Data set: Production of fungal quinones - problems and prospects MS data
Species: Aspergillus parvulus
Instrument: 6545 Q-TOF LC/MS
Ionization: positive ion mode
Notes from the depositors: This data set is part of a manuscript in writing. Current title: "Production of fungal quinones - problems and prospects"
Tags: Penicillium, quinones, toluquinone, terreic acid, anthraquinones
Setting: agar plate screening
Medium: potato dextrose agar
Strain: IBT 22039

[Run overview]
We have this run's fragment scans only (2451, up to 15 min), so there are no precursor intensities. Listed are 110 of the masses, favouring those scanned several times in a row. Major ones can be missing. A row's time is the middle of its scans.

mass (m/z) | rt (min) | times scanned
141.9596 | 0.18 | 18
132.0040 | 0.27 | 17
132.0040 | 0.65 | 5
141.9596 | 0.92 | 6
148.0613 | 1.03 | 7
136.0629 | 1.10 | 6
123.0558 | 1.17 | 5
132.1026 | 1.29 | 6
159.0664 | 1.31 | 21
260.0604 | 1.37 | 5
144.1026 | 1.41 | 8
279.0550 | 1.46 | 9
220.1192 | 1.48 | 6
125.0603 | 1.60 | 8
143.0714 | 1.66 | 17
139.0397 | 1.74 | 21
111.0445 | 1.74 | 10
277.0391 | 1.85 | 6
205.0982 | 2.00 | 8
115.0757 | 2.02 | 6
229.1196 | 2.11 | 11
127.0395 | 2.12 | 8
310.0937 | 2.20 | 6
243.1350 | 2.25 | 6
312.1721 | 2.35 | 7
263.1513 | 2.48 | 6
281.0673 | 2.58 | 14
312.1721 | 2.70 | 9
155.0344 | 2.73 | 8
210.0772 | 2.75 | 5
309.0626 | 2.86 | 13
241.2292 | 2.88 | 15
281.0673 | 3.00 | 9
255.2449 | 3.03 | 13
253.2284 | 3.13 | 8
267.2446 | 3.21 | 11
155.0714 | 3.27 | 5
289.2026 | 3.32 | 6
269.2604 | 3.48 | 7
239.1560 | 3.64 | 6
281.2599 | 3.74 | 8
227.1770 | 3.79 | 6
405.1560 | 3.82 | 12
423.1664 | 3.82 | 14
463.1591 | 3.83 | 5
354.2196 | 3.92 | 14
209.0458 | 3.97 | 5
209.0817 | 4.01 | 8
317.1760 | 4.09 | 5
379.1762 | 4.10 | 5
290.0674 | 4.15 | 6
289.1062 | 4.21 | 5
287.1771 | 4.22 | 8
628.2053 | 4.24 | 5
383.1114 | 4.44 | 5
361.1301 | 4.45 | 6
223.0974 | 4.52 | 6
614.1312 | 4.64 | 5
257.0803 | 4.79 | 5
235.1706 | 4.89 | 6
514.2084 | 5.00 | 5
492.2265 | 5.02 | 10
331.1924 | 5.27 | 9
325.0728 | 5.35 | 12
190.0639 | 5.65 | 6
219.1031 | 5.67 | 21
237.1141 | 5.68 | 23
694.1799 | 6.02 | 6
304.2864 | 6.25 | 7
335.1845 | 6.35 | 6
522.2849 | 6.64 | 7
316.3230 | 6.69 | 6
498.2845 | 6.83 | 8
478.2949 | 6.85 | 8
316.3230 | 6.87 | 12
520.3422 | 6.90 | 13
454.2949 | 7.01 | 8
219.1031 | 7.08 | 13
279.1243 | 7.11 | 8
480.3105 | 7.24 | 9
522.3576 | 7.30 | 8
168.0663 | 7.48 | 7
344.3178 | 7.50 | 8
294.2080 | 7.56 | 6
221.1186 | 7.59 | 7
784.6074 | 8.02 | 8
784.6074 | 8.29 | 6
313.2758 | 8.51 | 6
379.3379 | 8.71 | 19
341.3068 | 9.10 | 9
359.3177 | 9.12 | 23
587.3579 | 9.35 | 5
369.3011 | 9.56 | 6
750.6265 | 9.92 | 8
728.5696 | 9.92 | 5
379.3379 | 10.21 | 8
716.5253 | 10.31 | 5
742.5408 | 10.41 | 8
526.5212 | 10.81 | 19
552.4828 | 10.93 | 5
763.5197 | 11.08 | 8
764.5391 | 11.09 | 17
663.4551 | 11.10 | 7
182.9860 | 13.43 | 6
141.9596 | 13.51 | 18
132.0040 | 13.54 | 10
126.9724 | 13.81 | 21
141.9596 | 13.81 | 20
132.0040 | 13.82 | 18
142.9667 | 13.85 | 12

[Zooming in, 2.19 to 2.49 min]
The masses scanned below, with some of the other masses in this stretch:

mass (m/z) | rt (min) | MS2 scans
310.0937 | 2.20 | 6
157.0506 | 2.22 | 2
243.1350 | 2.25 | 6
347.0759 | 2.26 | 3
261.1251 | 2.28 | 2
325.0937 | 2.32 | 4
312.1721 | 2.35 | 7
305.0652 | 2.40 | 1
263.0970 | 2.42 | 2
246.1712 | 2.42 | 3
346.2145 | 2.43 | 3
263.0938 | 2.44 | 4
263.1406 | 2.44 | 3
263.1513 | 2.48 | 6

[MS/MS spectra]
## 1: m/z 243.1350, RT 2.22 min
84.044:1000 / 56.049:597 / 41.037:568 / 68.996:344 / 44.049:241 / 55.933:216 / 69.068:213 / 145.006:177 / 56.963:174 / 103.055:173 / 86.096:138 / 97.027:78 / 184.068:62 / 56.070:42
Tentative composition C11H19N2O4+. Likely class: Carboxylic acids and derivatives.
Possible structures (probability):
Pyroglutamylleucine, CC(C)CC(NC(=O)C1CCC(=O)N1)C(=O)O as [M+H]+: 0.15
CC(C)CC1NC(=O)C(CCC(=O)O)NC1=O as [M+H]+: 0.04
Glu-Leu, CC(C)CC(NC(=O)C(N)CCC(=O)O)C(=O)O as [M+H-H2O]+: 0.03
not listed: 0.78
Peak assignments:
m/z 44.049 C2H6N+
m/z 56.049 C3H6N+
m/z 68.996 C3HO2+
m/z 84.044 C4H6NO+
m/z 86.096 C5H12N+
m/z 97.027 C5H5O2+

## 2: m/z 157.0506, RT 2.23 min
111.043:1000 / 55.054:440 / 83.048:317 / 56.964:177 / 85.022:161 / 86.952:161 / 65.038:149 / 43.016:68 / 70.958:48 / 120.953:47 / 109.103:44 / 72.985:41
Likely formula C7H8O4 ([M+H]+, ion C7H9O4+). A better scan would help confirm this.
Peak assignments:
m/z 55.054 C4H7+
m/z 65.038 C5H5+ (C2H4O4 lost)
m/z 83.048 C5H7O+ (C2H2O3 lost)
m/z 111.043 C6H7O2+ (CH2O2 lost)

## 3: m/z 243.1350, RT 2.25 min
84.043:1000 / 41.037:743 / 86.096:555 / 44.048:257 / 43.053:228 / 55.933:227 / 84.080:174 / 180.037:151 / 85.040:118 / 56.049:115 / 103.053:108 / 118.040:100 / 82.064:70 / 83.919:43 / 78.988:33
Tentative composition C11H19N2O4+. Likely class: Carboxylic acids and derivatives.
Possible structures (probability):
Pyroglutamylleucine, CC(C)CC(NC(=O)C1CCC(=O)N1)C(=O)O as [M+H]+: 0.15
CC(C)CC1NC(=O)C(CCC(=O)O)NC1=O as [M+H]+: 0.04
Glu-Leu, CC(C)CC(NC(=O)C(N)CCC(=O)O)C(=O)O as [M+H-H2O]+: 0.03
not listed: 0.78
Peak assignments:
m/z 43.053 C3H7+
m/z 44.048 C2H6N+
m/z 56.049 C3H6N+
m/z 82.064 C5H8N+
m/z 84.043 C4H6NO+
m/z 84.080 C5H10N+
m/z 86.096 C5H12N+
m/z 103.053 C8H7+

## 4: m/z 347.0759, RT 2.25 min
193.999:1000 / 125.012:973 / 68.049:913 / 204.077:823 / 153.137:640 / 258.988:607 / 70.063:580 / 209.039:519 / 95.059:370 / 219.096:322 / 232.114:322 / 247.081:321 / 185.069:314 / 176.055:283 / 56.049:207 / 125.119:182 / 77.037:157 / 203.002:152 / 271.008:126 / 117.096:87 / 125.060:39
By mass alone: 95.059 C5H7N2+, 77.037 C6H5+, 68.049 C4H6N+, 56.049 C3H6N+.

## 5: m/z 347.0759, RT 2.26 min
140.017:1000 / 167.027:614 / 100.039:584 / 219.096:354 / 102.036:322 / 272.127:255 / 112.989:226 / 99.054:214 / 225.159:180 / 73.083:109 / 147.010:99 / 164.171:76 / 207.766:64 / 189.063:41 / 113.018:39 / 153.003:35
Tentative composition C15H16NaO8+. This ion alone may not settle the call. Much of the strong signal is not assigned to this ion.

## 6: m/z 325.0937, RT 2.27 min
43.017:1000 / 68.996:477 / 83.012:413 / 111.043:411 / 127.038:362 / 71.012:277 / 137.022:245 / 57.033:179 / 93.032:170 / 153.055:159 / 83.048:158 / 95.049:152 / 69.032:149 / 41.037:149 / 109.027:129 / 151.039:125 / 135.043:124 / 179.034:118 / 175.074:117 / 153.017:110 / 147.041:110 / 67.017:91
Tentative composition C15H17O8+.
Peak assignments:
m/z 41.037 C3H5+
m/z 43.017 C2H3O+
m/z 57.033 C3H5O+
m/z 67.017 C4H3O+
m/z 68.996 C3HO2+
m/z 71.012 C3H3O2+
m/z 83.012 C4H3O2+
m/z 83.048 C5H7O+
m/z 93.032 C6H5O+
m/z 95.049 C6H7O+
m/z 109.027 C6H5O2+
m/z 111.043 C6H7O2+
m/z 127.038 C6H7O3+
m/z 135.043 C8H7O2+
m/z 137.022 C7H5O3+
m/z 151.039 C8H7O3+
m/z 153.017 C7H5O4+
m/z 175.074 C11H11O2+

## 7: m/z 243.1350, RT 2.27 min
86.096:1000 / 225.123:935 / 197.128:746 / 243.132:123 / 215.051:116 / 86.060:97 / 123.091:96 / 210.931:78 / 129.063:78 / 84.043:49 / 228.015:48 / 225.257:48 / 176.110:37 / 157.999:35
Ion formula C11H19N2O4+; adduct and structure open. A better scan would help confirm this.

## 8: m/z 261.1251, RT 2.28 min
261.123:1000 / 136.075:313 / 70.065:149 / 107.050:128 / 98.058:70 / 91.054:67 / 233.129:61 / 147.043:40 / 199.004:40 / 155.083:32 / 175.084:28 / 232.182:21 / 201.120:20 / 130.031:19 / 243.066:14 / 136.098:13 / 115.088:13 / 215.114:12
[M+H]+ of C14H16N2O3; probably cyclo(tyrosyl-prolyl), O=C1NC(Cc2ccc(O)cc2)C(=O)N2CCCC12 or a near isomer. Likely class: Carboxylic acids and derivatives. A better scan would help confirm this.
Peak assignments:
m/z 70.065 C4H8N+
m/z 91.054 C7H7+
m/z 136.075 C8H10NO+
m/z 147.043 C9H7O2+
m/z 261.123 precursor

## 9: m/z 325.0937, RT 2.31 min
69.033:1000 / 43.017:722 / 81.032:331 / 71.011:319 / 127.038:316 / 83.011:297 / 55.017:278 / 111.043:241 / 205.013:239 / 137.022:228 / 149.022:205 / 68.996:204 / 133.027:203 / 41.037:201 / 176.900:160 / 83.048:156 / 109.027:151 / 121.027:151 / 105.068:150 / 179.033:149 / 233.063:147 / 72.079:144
Likely formula C15H16O8 ([M+H]+, ion C15H17O8+).
Peak assignments:
m/z 43.017 C2H3O+
m/z 55.017 C3H3O+
m/z 68.996 C3HO2+
m/z 69.033 C4H5O+
m/z 71.011 C3H3O2+
m/z 81.032 C5H5O+
m/z 83.011 C4H3O2+
m/z 83.048 C5H7O+
m/z 105.068 C8H9+
m/z 109.027 C6H5O2+
m/z 111.043 C6H7O2+
m/z 121.027 C7H5O2+
m/z 127.038 C6H7O3+
m/z 133.027 C8H5O2+
m/z 137.022 C7H5O3+
m/z 149.022 C8H5O3+
m/z 179.033 C9H7O4+
m/z 233.063 C9H13O7+ (C6H4O lost)

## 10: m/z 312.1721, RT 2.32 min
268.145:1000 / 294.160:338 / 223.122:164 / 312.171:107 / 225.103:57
Ion formula C18H22N3O2+; adduct and structure open.

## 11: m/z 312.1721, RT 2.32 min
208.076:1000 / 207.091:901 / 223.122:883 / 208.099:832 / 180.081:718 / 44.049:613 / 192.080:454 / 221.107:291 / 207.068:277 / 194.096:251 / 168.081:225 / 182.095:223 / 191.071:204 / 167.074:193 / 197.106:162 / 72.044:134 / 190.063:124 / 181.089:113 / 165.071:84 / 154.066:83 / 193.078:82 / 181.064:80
Ion formula C18H22N3O2+; adduct and structure open.
Peak assignments:
m/z 44.049 C2H6N+
m/z 72.044 C3H6NO+
m/z 181.064 C13H9O+
m/z 182.095 C13H12N+
m/z 191.071 C14H9N+•
m/z 192.080 C14H10N+
m/z 194.096 C14H12N+
m/z 197.106 C13H13N2+
m/z 207.091 C14H11N2+
m/z 208.099 C14H12N2+•
m/z 221.107 C15H13N2+ (C3H9NO2 lost)
m/z 223.122 C15H15N2+ (C3H7NO2 lost)

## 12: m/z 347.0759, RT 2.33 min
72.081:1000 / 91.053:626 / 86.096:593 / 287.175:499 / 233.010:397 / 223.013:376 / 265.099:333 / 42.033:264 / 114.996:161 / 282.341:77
Appears at about the same time as scan 9, and together they fit one molecule, C15H16O8, as [M+H]+ there and [M+Na]+ here. From this scan alone: By mass alone: 91.053 C7H7+, 86.096 C5H12N+, 72.081 C4H10N+, 42.033 C2H4N+. Possible markers: 91.053 (benzyl or tropylium), 86.096 (leucine or isoleucine immonium).

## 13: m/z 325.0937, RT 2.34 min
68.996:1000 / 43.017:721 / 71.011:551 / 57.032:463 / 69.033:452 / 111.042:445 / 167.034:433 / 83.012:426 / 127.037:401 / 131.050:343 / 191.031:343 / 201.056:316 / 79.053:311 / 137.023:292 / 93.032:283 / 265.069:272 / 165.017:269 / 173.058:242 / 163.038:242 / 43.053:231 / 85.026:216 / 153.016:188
Tentative composition C15H17O8+.
Peak assignments:
m/z 43.017 C2H3O+
m/z 43.053 C3H7+
m/z 57.032 C3H5O+
m/z 68.996 C3HO2+
m/z 69.033 C4H5O+
m/z 71.011 C3H3O2+
m/z 83.012 C4H3O2+
m/z 93.032 C6H5O+
m/z 111.042 C6H7O2+
m/z 127.037 C6H7O3+
m/z 137.023 C7H5O3+
m/z 163.038 C9H7O3+
m/z 165.017 C8H5O4+
m/z 173.058 C11H9O2+
m/z 191.031 C10H7O4+
m/z 265.069 C13H13O6+ (C2H4O2 lost)

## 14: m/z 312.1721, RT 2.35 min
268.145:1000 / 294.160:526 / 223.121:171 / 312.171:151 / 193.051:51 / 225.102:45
Ion formula C18H22N3O2+; adduct and structure open.

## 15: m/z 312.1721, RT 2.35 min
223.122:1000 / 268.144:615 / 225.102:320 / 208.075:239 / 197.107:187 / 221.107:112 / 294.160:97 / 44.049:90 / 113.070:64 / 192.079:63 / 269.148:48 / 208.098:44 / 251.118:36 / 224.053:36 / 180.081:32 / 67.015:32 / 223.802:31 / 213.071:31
Ion formula C18H22N3O2+; adduct and structure open. Likely class: Ergoline and derivatives.
Peak assignments:
m/z 44.049 C2H6N+
m/z 113.070 C5H9N2O+
m/z 192.079 C14H10N+
m/z 197.107 C13H13N2+
m/z 208.075 C14H10NO+
m/z 221.107 C15H13N2+ (C3H9NO2 lost)
m/z 223.122 C15H15N2+ (C3H7NO2 lost)
m/z 225.102 C14H13N2O+ (C4H9NO lost)

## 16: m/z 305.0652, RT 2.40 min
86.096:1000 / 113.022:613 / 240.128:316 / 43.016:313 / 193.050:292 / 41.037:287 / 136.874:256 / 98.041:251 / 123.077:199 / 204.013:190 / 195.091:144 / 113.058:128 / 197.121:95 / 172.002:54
By mass alone: 113.022 C5H5O3+, 86.096 C5H12N+. Possible markers: 86.096 (leucine or isoleucine immonium).

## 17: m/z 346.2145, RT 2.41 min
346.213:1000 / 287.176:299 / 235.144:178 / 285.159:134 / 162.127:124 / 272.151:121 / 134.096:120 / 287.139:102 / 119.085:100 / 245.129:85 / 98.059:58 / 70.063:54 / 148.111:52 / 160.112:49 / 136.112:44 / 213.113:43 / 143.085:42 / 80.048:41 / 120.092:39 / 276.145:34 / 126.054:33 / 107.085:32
By mass alone: 162.127 C11H16N+, 160.112 C11H14N+, 148.111 C10H14N+, 143.085 C11H11+, 136.112 C9H14N+, 134.096 C9H12N+, 119.085 C9H11+, 107.085 C8H11+.

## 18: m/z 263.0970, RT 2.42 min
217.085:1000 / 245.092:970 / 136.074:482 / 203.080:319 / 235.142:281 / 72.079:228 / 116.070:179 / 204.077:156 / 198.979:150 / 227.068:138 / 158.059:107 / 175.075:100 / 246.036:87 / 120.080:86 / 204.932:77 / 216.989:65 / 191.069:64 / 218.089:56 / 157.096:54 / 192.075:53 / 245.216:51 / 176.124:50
By mass alone: 120.080 C8H10N+.

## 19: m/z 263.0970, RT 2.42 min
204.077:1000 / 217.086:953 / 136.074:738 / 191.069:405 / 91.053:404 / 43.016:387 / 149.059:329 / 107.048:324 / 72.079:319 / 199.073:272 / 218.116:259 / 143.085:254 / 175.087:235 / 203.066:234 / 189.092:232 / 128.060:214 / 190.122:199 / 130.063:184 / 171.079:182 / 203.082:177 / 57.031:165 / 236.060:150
By mass alone: 91.053 C7H7+, 72.079 C4H10N+. Possible markers: 91.053 (benzyl or tropylium).

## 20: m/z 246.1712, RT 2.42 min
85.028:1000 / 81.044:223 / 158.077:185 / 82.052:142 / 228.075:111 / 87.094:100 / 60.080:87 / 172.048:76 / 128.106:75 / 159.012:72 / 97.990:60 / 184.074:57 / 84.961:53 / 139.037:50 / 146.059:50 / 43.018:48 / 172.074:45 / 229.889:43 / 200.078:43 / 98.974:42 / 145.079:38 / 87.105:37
Ion formula C12H24NO4+; adduct and structure open.
Peak assignments:
m/z 43.018 C2H3O+
m/z 60.080 C3H10N+
m/z 85.028 C4H5O2+
m/z 128.106 C7H14NO+

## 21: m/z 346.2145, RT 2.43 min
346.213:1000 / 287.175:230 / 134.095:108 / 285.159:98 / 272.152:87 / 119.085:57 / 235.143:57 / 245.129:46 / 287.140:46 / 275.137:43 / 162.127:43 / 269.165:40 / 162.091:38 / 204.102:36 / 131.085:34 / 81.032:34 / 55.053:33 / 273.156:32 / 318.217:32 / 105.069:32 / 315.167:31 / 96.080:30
Precursor loses CH5N to 315.167. By mass alone: 162.127 C11H16N+, 134.095 C9H12N+, 131.085 C10H11+, 119.085 C9H11+, 105.069 C8H9+, 96.080 C6H10N+, 55.053 C4H7+.

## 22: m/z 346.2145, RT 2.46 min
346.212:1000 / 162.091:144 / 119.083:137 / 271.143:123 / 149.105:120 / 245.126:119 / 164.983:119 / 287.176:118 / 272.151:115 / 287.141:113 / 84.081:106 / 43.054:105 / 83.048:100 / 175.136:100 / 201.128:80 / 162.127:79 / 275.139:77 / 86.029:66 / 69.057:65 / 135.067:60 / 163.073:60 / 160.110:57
By mass alone: 162.127 C11H16N+, 160.110 C11H14N+, 84.081 C5H10N+, 43.054 C3H7+. Possible markers: 84.081 (lysine or pipecolate immonium).

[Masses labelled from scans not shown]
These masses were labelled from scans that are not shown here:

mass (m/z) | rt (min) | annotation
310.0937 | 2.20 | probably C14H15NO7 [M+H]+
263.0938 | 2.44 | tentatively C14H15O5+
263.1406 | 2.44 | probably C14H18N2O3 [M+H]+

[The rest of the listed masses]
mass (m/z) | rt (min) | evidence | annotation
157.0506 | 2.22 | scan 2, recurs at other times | probably C7H8O4 [M+H]+ (perhaps background, or a peak's tail)
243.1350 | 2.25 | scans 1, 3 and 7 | tentatively C11H19N2O4+
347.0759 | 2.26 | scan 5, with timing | probably [M+Na]+ of the molecule that gives 325.0937 (C15H16O8)
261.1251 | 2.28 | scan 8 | likely cyclo(tyrosyl-prolyl) or an isomer, C14H16N2O3 [M+H]+
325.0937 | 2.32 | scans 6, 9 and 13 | probably C15H16O8 [M+H]+
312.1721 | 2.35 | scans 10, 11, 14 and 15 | probably C18H22N3O2+
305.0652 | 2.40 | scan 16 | unassigned
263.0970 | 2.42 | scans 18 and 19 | unassigned
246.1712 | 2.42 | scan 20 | C12H24NO4+
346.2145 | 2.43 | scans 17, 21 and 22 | unassigned
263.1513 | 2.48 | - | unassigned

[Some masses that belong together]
- At 2.32 min, 2 masses probably come from one molecule, C15H16O8: 325.0937 [M+H]+ and 347.0759 [M+Na]+.